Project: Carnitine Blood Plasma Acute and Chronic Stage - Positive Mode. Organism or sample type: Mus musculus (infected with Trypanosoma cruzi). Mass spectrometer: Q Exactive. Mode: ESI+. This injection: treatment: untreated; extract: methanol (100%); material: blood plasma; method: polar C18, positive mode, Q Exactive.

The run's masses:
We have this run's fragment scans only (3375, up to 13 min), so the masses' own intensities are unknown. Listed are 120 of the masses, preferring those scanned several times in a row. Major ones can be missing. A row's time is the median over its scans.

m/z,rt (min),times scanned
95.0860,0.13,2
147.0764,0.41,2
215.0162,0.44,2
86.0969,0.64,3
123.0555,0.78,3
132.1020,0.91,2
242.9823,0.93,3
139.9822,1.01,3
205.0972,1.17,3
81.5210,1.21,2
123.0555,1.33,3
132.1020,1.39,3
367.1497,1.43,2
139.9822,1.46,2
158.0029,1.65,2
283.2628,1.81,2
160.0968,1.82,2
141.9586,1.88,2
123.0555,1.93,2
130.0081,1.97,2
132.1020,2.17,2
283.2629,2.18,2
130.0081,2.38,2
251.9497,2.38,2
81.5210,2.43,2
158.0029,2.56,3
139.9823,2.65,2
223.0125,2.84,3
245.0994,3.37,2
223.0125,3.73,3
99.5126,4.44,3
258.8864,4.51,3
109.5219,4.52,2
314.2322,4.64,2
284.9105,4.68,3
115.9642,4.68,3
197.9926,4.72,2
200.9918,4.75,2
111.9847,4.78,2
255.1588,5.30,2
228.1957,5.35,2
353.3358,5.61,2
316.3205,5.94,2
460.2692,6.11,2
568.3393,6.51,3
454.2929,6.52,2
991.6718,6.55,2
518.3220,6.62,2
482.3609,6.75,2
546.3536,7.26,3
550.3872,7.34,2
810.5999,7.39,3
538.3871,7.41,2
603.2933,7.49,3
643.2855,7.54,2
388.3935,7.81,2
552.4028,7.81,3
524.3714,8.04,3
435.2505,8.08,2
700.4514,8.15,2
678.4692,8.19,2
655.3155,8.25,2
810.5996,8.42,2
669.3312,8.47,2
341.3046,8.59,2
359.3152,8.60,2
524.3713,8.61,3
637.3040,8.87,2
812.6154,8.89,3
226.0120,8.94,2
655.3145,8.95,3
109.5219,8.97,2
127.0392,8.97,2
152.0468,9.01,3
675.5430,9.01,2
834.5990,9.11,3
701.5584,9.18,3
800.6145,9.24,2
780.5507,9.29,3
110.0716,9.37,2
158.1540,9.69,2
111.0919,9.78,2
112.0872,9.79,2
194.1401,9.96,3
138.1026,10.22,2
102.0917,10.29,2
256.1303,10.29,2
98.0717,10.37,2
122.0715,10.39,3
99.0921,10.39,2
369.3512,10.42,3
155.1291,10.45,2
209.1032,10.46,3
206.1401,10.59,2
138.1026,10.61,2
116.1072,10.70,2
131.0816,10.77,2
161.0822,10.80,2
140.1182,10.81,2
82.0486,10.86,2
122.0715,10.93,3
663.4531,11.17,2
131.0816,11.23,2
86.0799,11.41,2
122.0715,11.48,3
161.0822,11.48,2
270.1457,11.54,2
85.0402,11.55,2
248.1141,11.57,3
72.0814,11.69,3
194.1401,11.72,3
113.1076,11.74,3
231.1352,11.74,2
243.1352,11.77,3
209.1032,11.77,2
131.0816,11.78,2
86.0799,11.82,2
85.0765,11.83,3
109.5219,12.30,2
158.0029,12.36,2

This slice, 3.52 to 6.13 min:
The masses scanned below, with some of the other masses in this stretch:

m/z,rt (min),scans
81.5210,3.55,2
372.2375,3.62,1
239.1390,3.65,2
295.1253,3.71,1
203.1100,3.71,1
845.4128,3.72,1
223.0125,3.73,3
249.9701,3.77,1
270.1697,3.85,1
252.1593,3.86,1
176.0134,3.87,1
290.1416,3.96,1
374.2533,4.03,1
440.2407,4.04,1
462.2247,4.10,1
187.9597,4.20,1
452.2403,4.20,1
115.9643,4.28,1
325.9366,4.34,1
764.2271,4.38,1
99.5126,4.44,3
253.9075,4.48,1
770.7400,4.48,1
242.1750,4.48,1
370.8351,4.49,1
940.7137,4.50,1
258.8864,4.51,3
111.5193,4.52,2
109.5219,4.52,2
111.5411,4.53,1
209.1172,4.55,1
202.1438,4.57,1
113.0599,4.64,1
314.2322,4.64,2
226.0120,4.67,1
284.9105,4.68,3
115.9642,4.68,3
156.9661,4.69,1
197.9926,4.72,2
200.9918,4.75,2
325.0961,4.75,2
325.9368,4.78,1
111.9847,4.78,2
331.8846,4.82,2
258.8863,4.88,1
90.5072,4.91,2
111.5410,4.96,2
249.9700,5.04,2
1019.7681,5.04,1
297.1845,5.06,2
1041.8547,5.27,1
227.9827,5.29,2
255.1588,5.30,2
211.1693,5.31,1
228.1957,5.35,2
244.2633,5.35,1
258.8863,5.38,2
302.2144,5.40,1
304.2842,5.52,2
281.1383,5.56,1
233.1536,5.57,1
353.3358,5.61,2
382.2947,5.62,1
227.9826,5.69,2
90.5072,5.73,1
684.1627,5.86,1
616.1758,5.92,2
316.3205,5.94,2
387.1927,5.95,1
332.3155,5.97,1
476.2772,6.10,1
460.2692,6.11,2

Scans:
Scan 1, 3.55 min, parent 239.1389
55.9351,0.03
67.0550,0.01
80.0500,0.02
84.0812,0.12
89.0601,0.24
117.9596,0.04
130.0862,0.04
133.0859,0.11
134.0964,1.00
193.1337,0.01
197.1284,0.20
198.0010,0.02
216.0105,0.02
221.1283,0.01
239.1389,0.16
Ion formula probably C12H19N2O3+. Confidence 0.72. Class: Carboxylic acids and derivatives.
Peak assignments:
m/z 84.0812 C5H10N+
m/z 134.0964 C9H12N+
m/z 197.1284 C10H17N2O2+
m/z 239.1389 precursor
Chance of each structure for C12H18N2O3 [M+H]+:
CC(=O)NC(CCCCn1cccc1)C(=O)O (in silico) (0.17)
not listed (0.83)

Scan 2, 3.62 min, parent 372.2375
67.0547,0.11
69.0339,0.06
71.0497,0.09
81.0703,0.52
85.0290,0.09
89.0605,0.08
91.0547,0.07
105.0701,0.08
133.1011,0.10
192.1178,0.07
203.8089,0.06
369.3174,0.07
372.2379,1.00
Ion formula probably C19H34NO6+. This scan alone may not settle the call. Confidence 0.88.
Peak assignments:
m/z 67.0547 C5H7+
m/z 69.0339 C4H5O+
m/z 71.0497 C4H7O+
m/z 81.0703 C6H9+
m/z 85.0290 C4H5O2+
m/z 89.0605 C4H9O2+
m/z 91.0547 C7H7+
m/z 105.0701 C8H9+
m/z 133.1011 C10H13+
m/z 372.2379 precursor

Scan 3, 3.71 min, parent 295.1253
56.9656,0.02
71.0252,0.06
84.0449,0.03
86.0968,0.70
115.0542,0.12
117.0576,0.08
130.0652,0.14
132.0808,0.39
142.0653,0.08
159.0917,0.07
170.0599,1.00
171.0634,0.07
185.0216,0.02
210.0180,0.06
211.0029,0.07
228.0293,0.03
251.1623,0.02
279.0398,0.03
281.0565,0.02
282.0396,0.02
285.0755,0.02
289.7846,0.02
Low-mass fragments fit 159.0917 C10H11N2+, 142.0653 C10H8N+, 132.0808 C9H10N+, 130.0652 C9H8N+, 115.0542 C9H7+, 86.0968 C5H12N+. Commonly read as 86.0968 (leucine or isoleucine immonium), though other structures fit.

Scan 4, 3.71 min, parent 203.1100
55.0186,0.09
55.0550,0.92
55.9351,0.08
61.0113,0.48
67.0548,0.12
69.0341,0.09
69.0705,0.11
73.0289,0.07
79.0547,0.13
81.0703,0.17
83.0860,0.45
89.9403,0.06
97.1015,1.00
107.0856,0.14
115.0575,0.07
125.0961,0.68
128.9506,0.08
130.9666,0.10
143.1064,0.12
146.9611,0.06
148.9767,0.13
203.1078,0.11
The ion is C10H19O2S+. Confidence 0.98.
Peak assignments:
m/z 55.0186 C3H3O+
m/z 55.0550 C4H7+
m/z 61.0113 C2H5S+
m/z 67.0548 C5H7+
m/z 69.0341 C4H5O+
m/z 69.0705 C5H9+
m/z 73.0289 C3H5O2+
m/z 79.0547 C6H7+
m/z 81.0703 C6H9+
m/z 83.0860 C6H11+
m/z 97.1015 C7H13+
m/z 107.0856 C8H11+
m/z 115.0575 C6H11S+
m/z 125.0961 C8H13O+
m/z 143.1064 C8H15O2+

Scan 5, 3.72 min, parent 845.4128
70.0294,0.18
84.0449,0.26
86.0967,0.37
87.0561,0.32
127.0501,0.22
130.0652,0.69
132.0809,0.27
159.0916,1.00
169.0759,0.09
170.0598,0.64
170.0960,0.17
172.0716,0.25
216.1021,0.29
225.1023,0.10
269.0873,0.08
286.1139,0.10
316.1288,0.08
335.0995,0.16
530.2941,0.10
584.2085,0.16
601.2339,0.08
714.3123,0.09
Low-mass fragments fit 172.0716 C6H10N3O3+, 159.0916 C10H11N2+, 132.0809 C9H10N+, 130.0652 C9H8N+, 127.0501 C5H7N2O2+, 87.0561 C3H7N2O+, 86.0967 C5H12N+, 84.0449 C4H6NO+, 70.0294 C3H4NO+. Commonly read as 159.0916 (tryptophan immonium), 130.0652 (indole methylene), 86.0967 (leucine or isoleucine immonium), though other structures fit.

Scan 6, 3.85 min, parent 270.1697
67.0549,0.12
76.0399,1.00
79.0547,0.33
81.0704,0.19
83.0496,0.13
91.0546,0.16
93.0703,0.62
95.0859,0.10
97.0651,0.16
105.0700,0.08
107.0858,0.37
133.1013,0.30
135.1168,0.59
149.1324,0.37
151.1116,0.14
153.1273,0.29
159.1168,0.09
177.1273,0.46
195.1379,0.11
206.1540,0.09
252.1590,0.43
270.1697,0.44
C14H24NO4+; most likely C14H23NO4 as [M+H]+. No structure assigned. Confidence 0.71. Class: Carboxylic acids and derivatives.
Peak assignments:
m/z 67.0549 C5H7+
m/z 76.0399 C2H6NO2+
m/z 79.0547 C6H7+
m/z 81.0704 C6H9+
m/z 83.0496 C5H7O+
m/z 91.0546 C7H7+
m/z 93.0703 C7H9+
m/z 95.0859 C7H11+
m/z 97.0651 C6H9O+
m/z 105.0700 C8H9+
m/z 107.0858 C8H11+
m/z 133.1013 C10H13+
m/z 135.1168 C10H15+
m/z 149.1324 C11H17+
m/z 151.1116 C10H15O+
m/z 153.1273 C10H17O+
m/z 159.1168 C12H15+
m/z 177.1273 C12H17O+
m/z 195.1379 C12H19O2+
m/z 206.1540 C13H20NO+
m/z 252.1590 C14H22NO3+
m/z 270.1697 precursor
Chance of each structure for C14H23NO4 [M+H]+:
CCCCCC1C(=O)CCC1CC(=O)NCC(=O)O (in silico) (0.12)
not listed (0.88)

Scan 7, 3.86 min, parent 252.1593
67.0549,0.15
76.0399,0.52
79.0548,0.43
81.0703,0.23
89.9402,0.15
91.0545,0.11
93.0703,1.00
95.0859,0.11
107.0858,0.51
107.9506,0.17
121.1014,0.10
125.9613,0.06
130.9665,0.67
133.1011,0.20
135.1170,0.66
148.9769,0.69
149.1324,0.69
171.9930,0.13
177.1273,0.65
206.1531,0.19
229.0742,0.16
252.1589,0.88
Comes out with scan 6, and the two masses fit one molecule, C14H23NO4, as [M+H]+ there and [M+H-H2O]+ here. So this ion is probably C14H22NO3+.
Peak assignments:
m/z 67.0549 C5H7+
m/z 76.0399 C2H6NO2+
m/z 79.0548 C6H7+
m/z 81.0703 C6H9+
m/z 91.0545 C7H7+
m/z 93.0703 C7H9+
m/z 95.0859 C7H11+
m/z 107.0858 C8H11+
m/z 121.1014 C9H13+
m/z 133.1011 C10H13+
m/z 135.1170 C10H15+
m/z 149.1324 C11H17+
m/z 177.1273 C12H17O+
m/z 252.1589 precursor

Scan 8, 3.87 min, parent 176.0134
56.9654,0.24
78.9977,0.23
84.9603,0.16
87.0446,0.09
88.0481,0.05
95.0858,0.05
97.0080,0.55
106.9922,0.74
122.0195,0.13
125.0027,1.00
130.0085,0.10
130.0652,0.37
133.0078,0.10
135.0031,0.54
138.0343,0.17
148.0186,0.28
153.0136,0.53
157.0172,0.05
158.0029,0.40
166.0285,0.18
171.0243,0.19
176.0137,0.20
Mass differences fit H2O to 158.0029, CO to 148.0186, HNCO to 133.0078. Low-mass fragments fit 87.0446 C4H7O2+.

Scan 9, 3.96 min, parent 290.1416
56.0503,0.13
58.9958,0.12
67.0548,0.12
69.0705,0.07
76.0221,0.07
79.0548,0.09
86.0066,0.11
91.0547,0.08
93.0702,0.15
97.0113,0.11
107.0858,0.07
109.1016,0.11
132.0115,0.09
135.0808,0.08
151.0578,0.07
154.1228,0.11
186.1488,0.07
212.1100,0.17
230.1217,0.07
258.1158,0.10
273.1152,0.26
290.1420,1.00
C13H24NO4S+; most likely C13H23NO4S as [M+H]+. No structure assigned. Confidence 0.99. Class: Carboxylic acids and derivatives.
Peak assignments:
m/z 56.0503 C3H6N+
m/z 58.9958 C2H3S+
m/z 67.0548 C5H7+
m/z 69.0705 C5H9+
m/z 76.0221 C2H6NS+
m/z 79.0548 C6H7+
m/z 86.0066 C3H4NS+
m/z 91.0547 C7H7+
m/z 93.0702 C7H9+
m/z 97.0113 C5H5S+
m/z 107.0858 C8H11+
m/z 109.1016 C8H13+
m/z 132.0115 C4H6NO2S+
m/z 135.0808 C9H11O+
m/z 151.0578 C9H11S+
m/z 154.1228 C9H16NO+
m/z 186.1488 C10H20NO2+
m/z 212.1100 C11H18NOS+
m/z 230.1217 C11H20NO2S+
m/z 258.1158 C12H20NO3S+
m/z 273.1152 C13H21O4S+
m/z 290.1420 precursor
Chance of each structure for C13H23NO4S [M+H]+:
COC(=O)CCCCCCCC1NC(C(=O)O)CS1 (in silico) (0.19)
not listed (0.81)

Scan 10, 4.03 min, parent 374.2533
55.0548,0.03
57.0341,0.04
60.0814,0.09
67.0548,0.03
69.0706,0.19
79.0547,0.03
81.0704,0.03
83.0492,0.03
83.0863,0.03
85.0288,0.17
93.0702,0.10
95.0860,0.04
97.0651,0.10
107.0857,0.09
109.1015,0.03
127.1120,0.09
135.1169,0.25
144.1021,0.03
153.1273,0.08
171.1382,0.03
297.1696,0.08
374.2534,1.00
Fragments are those of a acylcarnitine. Mass fits CAR 12:1;O2, C19H35NO6, as [M+H]+. Only the carbons, unsaturation and extra oxygens of the chain are known.
Peak assignments:
m/z 55.0548 C4H7+
m/z 57.0341 C3H5O+
m/z 60.0814 C3H10N+
m/z 67.0548 C5H7+
m/z 69.0706 C5H9+
m/z 79.0547 C6H7+
m/z 81.0704 C6H9+
m/z 83.0492 C5H7O+
m/z 83.0863 C6H11+
m/z 85.0288 C4H5O2+
m/z 93.0702 C7H9+
m/z 95.0860 C7H11+
m/z 97.0651 C6H9O+
m/z 107.0857 C8H11+
m/z 109.1015 C8H13+
m/z 127.1120 C8H15O+
m/z 135.1169 C10H15+
m/z 144.1021 C7H14NO2+
m/z 153.1273 C10H17O+
m/z 171.1382 C10H19O2+
m/z 297.1696 C16H25O5+
m/z 374.2534 precursor

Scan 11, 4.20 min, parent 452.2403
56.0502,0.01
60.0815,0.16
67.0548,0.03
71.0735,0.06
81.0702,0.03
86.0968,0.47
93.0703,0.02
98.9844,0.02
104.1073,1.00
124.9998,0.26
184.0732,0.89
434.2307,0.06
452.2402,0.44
C20H39NO8P+; most likely C20H38NO8P as [M+H]+. No structure assigned. Confidence 0.85. Class: Glycerophospholipids.
Peak assignments:
m/z 60.0815 C3H10N+
m/z 86.0968 C5H12N+
m/z 104.1073 C5H14NO+
m/z 124.9998 C2H6O4P+
m/z 184.0732 C5H15NO4P+
m/z 434.2307 C20H37NO7P+
m/z 452.2402 precursor

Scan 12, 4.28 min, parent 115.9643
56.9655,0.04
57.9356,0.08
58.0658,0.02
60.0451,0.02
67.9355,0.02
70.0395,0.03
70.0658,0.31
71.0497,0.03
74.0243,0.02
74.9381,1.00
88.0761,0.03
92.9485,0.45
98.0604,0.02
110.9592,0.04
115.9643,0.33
Probably not a sample metabolite as such: nickel adduct ion, NiC2H4NO+. Confidence 0.82.

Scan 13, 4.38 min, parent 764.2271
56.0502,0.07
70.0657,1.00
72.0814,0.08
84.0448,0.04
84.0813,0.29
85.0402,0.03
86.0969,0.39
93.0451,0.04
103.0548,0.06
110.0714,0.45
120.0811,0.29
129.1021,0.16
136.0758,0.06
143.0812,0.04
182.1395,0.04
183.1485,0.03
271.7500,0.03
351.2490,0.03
Low-mass fragments fit 136.0758 C8H10NO+, 120.0811 C8H10N+, 110.0714 C5H8N3+, 103.0548 C8H7+, 86.0969 C5H12N+, 84.0813 C5H10N+, 72.0814 C4H10N+, 70.0657 C4H8N+, 56.0502 C3H6N+. Commonly read as 120.0811 (phenylalanine immonium), 110.0714 (histidine immonium), 86.0969 (leucine or isoleucine immonium), though other structures fit.

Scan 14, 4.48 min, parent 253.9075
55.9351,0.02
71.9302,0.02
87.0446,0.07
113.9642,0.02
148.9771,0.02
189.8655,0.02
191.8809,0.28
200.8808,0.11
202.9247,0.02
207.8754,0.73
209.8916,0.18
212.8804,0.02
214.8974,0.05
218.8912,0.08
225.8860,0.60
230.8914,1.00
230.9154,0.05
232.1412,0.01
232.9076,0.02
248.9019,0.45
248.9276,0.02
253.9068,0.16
Likely inorganic or metal-containing ion. Confidence 0.80.

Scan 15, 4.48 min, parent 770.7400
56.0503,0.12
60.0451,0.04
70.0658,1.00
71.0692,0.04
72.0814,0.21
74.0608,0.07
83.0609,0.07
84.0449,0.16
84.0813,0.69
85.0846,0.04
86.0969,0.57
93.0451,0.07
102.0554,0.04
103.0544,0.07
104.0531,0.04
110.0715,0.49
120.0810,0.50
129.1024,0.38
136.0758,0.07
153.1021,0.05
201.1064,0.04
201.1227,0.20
Low-mass fragments fit 136.0758 C8H10NO+, 129.1024 C6H13N2O+, 120.0810 C8H10N+, 110.0715 C5H8N3+, 103.0544 C8H7+, 93.0451 C5H5N2+, 86.0969 C5H12N+, 84.0813 C5H10N+, 84.0449 C4H6NO+, 83.0609 C4H7N2+, 74.0608 C3H8NO+, 72.0814 C4H10N+, 70.0658 C4H8N+, 56.0503 C3H6N+. Commonly read as 120.0810 (phenylalanine immonium), 110.0715 (histidine immonium), 86.0969 (leucine or isoleucine immonium), though other structures fit.

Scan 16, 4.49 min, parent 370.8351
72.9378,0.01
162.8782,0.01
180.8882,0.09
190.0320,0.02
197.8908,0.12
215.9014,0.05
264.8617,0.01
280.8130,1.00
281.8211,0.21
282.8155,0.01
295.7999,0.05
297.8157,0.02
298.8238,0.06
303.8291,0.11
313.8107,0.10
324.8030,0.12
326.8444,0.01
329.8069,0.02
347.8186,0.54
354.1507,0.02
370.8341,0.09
Likely inorganic or metal-containing ion. Confidence 0.80.

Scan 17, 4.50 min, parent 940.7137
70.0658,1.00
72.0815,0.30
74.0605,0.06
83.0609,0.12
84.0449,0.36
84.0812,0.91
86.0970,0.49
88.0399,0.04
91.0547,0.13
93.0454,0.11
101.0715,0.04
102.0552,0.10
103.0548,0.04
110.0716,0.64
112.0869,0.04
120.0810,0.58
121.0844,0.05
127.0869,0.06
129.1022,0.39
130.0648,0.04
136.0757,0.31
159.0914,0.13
Low-mass fragments fit 159.0914 C10H11N2+, 136.0757 C8H10NO+, 127.0869 C6H11N2O+, 120.0810 C8H10N+, 110.0716 C5H8N3+, 102.0552 C4H8NO2+, 93.0454 C5H5N2+, 91.0547 C7H7+, 86.0970 C5H12N+, 84.0812 C5H10N+, 84.0449 C4H6NO+, 83.0609 C4H7N2+, 74.0605 C3H8NO+, 72.0815 C4H10N+, 70.0658 C4H8N+. Commonly read as 136.0757 (tyrosine immonium), 120.0810 (phenylalanine immonium), 110.0716 (histidine immonium), though other structures fit.

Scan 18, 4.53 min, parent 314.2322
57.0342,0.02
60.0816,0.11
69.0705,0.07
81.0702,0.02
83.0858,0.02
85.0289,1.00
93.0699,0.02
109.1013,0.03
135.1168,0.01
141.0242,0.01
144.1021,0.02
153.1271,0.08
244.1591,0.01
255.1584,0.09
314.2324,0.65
Level 3: CAR 10:1 | C17H31NO4 | [M+H]+. The chain is known only by its carbons and double bonds.
Peak assignments:
m/z 60.0816 C3H10N+
m/z 69.0705 C5H9+
m/z 85.0289 C4H5O2+
m/z 153.1271 C10H17O+
m/z 314.2324 precursor

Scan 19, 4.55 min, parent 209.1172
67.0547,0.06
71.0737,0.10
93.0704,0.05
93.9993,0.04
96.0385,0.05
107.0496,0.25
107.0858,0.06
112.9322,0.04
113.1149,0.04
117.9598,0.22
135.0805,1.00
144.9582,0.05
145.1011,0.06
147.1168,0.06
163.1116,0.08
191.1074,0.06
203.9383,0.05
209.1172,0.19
The ion is C12H17O3+. Confidence 0.99.
Peak assignments:
m/z 67.0547 C5H7+
m/z 93.0704 C7H9+
m/z 107.0496 C7H7O+
m/z 107.0858 C8H11+
m/z 135.0805 C9H11O+
m/z 145.1011 C11H13+
m/z 147.1168 C11H15+
m/z 163.1116 C11H15O+
m/z 191.1074 C12H15O2+
m/z 209.1172 precursor

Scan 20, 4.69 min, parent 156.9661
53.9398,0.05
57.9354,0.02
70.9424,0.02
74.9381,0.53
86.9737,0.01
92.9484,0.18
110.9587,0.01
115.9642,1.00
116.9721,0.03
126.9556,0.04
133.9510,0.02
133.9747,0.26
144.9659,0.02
Likely inorganic or metal-containing ion. Confidence 0.80.

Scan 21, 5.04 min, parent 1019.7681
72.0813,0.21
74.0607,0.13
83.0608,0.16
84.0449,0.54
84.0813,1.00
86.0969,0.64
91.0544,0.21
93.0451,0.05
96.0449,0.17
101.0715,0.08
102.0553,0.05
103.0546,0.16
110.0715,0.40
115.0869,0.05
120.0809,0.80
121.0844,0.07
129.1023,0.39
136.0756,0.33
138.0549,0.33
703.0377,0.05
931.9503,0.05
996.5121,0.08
Low-mass fragments fit 129.1023 C6H13N2O+, 120.0809 C8H10N+, 110.0715 C5H8N3+, 103.0546 C8H7+, 102.0553 C4H8NO2+, 101.0715 C4H9N2O+, 96.0449 C5H6NO+, 93.0451 C5H5N2+, 91.0544 C7H7+, 86.0969 C5H12N+, 84.0813 C5H10N+, 84.0449 C4H6NO+, 83.0608 C4H7N2+, 74.0607 C3H8NO+, 72.0813 C4H10N+. Commonly read as 120.0809 (phenylalanine immonium), 110.0715 (histidine immonium), 91.0544 (benzyl or tropylium), though other structures fit.

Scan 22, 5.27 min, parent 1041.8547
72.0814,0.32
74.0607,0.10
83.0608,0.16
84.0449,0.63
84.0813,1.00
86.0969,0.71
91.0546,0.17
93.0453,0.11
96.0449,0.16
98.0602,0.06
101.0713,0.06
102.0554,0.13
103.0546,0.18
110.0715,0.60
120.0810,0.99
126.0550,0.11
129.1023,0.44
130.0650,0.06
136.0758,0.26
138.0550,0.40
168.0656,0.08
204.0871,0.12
Low-mass fragments fit 136.0758 C8H10NO+, 130.0650 C9H8N+, 129.1023 C6H13N2O+, 126.0550 C6H8NO2+, 120.0810 C8H10N+, 110.0715 C5H8N3+, 103.0546 C8H7+, 102.0554 C4H8NO2+, 101.0713 C4H9N2O+, 98.0602 C5H8NO+, 96.0449 C5H6NO+, 93.0453 C5H5N2+, 91.0546 C7H7+, 86.0969 C5H12N+, 84.0813 C5H10N+, 84.0449 C4H6NO+, 83.0608 C4H7N2+, 74.0607 C3H8NO+, 72.0814 C4H10N+. Commonly read as 136.0758 (tyrosine immonium), 120.0810 (phenylalanine immonium), 110.0715 (histidine immonium), though other structures fit.

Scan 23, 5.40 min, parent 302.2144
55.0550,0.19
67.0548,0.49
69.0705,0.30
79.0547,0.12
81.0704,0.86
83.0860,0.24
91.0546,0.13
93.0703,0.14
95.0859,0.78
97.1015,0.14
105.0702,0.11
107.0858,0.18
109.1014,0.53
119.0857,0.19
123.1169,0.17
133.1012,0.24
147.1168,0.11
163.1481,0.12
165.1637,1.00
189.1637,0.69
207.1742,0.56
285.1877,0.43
Ion formula probably C16H32NO2S+. Confidence 0.81.
Peak assignments:
m/z 55.0550 C4H7+
m/z 67.0548 C5H7+
m/z 69.0705 C5H9+
m/z 79.0547 C6H7+
m/z 81.0704 C6H9+
m/z 83.0860 C6H11+
m/z 91.0546 C7H7+
m/z 93.0703 C7H9+
m/z 95.0859 C7H11+
m/z 97.1015 C7H13+
m/z 105.0702 C8H9+
m/z 107.0858 C8H11+
m/z 109.1014 C8H13+
m/z 119.0857 C9H11+
m/z 123.1169 C9H15+
m/z 133.1012 C10H13+
m/z 147.1168 C11H15+
m/z 163.1481 C12H19+
m/z 165.1637 C12H21+
m/z 189.1637 C14H21+
m/z 207.1742 C14H23O+

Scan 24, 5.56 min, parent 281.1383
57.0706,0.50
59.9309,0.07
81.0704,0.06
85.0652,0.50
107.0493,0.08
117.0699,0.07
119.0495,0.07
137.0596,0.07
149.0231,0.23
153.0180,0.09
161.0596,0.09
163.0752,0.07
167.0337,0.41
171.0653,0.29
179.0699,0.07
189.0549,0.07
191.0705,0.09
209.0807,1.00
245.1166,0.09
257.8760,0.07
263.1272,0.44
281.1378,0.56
The ion is C15H21O5+. Confidence 1.00.
Peak assignments:
m/z 57.0706 C4H9+
m/z 81.0704 C6H9+
m/z 85.0652 C5H9O+
m/z 107.0493 C7H7O+
m/z 117.0699 C9H9+
m/z 119.0495 C8H7O+
m/z 137.0596 C8H9O2+
m/z 149.0231 C8H5O3+
m/z 153.0180 C7H5O4+
m/z 161.0596 C10H9O2+
m/z 163.0752 C10H11O2+
m/z 167.0337 C8H7O4+
m/z 171.0653 C8H11O4+
m/z 179.0699 C10H11O3+
m/z 191.0705 C11H11O3+
m/z 209.0807 C11H13O4+
m/z 281.1378 precursor

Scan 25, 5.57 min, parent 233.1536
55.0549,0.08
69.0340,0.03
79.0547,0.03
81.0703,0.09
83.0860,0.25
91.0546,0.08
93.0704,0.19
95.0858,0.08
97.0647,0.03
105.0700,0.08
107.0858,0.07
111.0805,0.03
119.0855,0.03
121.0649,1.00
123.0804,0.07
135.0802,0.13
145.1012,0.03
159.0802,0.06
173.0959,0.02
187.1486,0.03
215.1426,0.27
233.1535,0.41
The ion is C15H21O2+. Confidence 1.00.
Peak assignments:
m/z 55.0549 C4H7+
m/z 81.0703 C6H9+
m/z 83.0860 C6H11+
m/z 91.0546 C7H7+
m/z 93.0704 C7H9+
m/z 95.0858 C7H11+
m/z 105.0700 C8H9+
m/z 107.0858 C8H11+
m/z 121.0649 C8H9O+
m/z 123.0804 C8H11O+
m/z 135.0802 C9H11O+
m/z 159.0802 C11H11O+
m/z 233.1535 precursor

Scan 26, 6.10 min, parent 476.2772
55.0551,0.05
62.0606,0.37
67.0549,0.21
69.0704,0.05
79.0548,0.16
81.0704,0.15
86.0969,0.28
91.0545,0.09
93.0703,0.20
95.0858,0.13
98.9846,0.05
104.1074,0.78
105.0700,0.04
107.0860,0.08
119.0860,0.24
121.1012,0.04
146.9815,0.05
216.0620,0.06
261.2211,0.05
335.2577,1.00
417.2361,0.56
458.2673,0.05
Likely the lipid LPE 18:3 (C23H42NO7P, [M+H]+). This scan alone may not settle the call. Confidence 0.85.
Peak assignments:
m/z 55.0551 C4H7+
m/z 62.0606 C2H8NO+
m/z 67.0549 C5H7+
m/z 69.0704 C5H9+
m/z 79.0548 C6H7+
m/z 81.0704 C6H9+
m/z 86.0969 C5H12N+
m/z 91.0545 C7H7+
m/z 93.0703 C7H9+
m/z 95.0858 C7H11+
m/z 98.9846 H4O4P+
m/z 104.1074 C5H14NO+
m/z 105.0700 C8H9+
m/z 107.0860 C8H11+
m/z 119.0860 C9H11+
m/z 121.1012 C9H13+
m/z 261.2211 C18H29O+
m/z 335.2577 C21H35O3+
m/z 458.2673 C23H41NO6P+

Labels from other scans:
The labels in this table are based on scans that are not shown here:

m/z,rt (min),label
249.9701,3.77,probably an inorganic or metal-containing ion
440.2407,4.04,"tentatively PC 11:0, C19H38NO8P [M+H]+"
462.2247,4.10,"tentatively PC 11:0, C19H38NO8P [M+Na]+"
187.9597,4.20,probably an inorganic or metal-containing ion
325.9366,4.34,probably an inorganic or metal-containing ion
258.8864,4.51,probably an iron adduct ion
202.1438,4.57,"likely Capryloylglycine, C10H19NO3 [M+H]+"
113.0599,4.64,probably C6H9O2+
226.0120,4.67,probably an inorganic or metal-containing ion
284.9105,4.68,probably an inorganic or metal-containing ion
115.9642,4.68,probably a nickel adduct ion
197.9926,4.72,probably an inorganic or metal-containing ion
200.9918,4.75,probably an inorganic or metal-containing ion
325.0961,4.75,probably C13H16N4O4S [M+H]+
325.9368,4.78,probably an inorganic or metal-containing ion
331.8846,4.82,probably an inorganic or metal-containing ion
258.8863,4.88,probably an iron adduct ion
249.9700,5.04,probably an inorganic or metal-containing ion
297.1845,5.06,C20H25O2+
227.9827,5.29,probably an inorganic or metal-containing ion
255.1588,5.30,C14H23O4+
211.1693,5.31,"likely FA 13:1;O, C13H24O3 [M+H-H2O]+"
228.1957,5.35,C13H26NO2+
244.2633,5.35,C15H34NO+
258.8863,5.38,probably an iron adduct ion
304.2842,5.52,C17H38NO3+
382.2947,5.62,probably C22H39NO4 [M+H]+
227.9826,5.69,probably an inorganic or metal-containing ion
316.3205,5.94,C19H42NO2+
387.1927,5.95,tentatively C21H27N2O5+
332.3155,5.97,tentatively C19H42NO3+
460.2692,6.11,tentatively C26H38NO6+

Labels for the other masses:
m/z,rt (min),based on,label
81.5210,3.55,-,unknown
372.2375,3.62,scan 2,tentatively C19H34NO6+
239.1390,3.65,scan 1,tentatively C12H19N2O3+
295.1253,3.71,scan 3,unknown
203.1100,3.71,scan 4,C10H19O2S+
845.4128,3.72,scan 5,unknown
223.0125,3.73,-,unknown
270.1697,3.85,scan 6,probably C14H23NO4 [M+H]+
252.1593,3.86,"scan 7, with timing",probably [M+H-H2O]+ of the molecule that gives 270.1697 (C14H23NO4)
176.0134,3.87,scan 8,unknown
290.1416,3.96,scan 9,probably C13H23NO4S [M+H]+
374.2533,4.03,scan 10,"CAR 12:1;O2, C19H35NO6 [M+H]+"
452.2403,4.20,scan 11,probably C20H38NO8P [M+H]+
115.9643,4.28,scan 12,probably a nickel adduct ion
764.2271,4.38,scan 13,unknown
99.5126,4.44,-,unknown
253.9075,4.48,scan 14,probably an inorganic or metal-containing ion
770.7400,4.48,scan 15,unknown
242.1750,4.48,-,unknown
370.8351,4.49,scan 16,probably an inorganic or metal-containing ion
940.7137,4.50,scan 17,unknown
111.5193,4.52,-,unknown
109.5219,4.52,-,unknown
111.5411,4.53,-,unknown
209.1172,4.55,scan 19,C12H17O3+
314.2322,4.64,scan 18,"CAR 10:1, C17H31NO4 [M+H]+"
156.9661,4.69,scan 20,probably an inorganic or metal-containing ion
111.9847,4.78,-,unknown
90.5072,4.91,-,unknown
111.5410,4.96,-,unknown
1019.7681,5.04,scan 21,unknown
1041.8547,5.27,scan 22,unknown
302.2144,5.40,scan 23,tentatively C16H32NO2S+
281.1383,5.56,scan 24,C15H21O5+
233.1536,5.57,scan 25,C15H21O2+
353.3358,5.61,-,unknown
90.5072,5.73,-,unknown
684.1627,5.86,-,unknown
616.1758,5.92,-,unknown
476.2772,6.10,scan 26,"likely LPE 18:3, C23H42NO7P [M+H]+"

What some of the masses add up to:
- At 3.85 min, 2 masses probably come from one molecule, C14H23NO4: 270.1697 [M+H]+ and 252.1593 [M+H-H2O]+.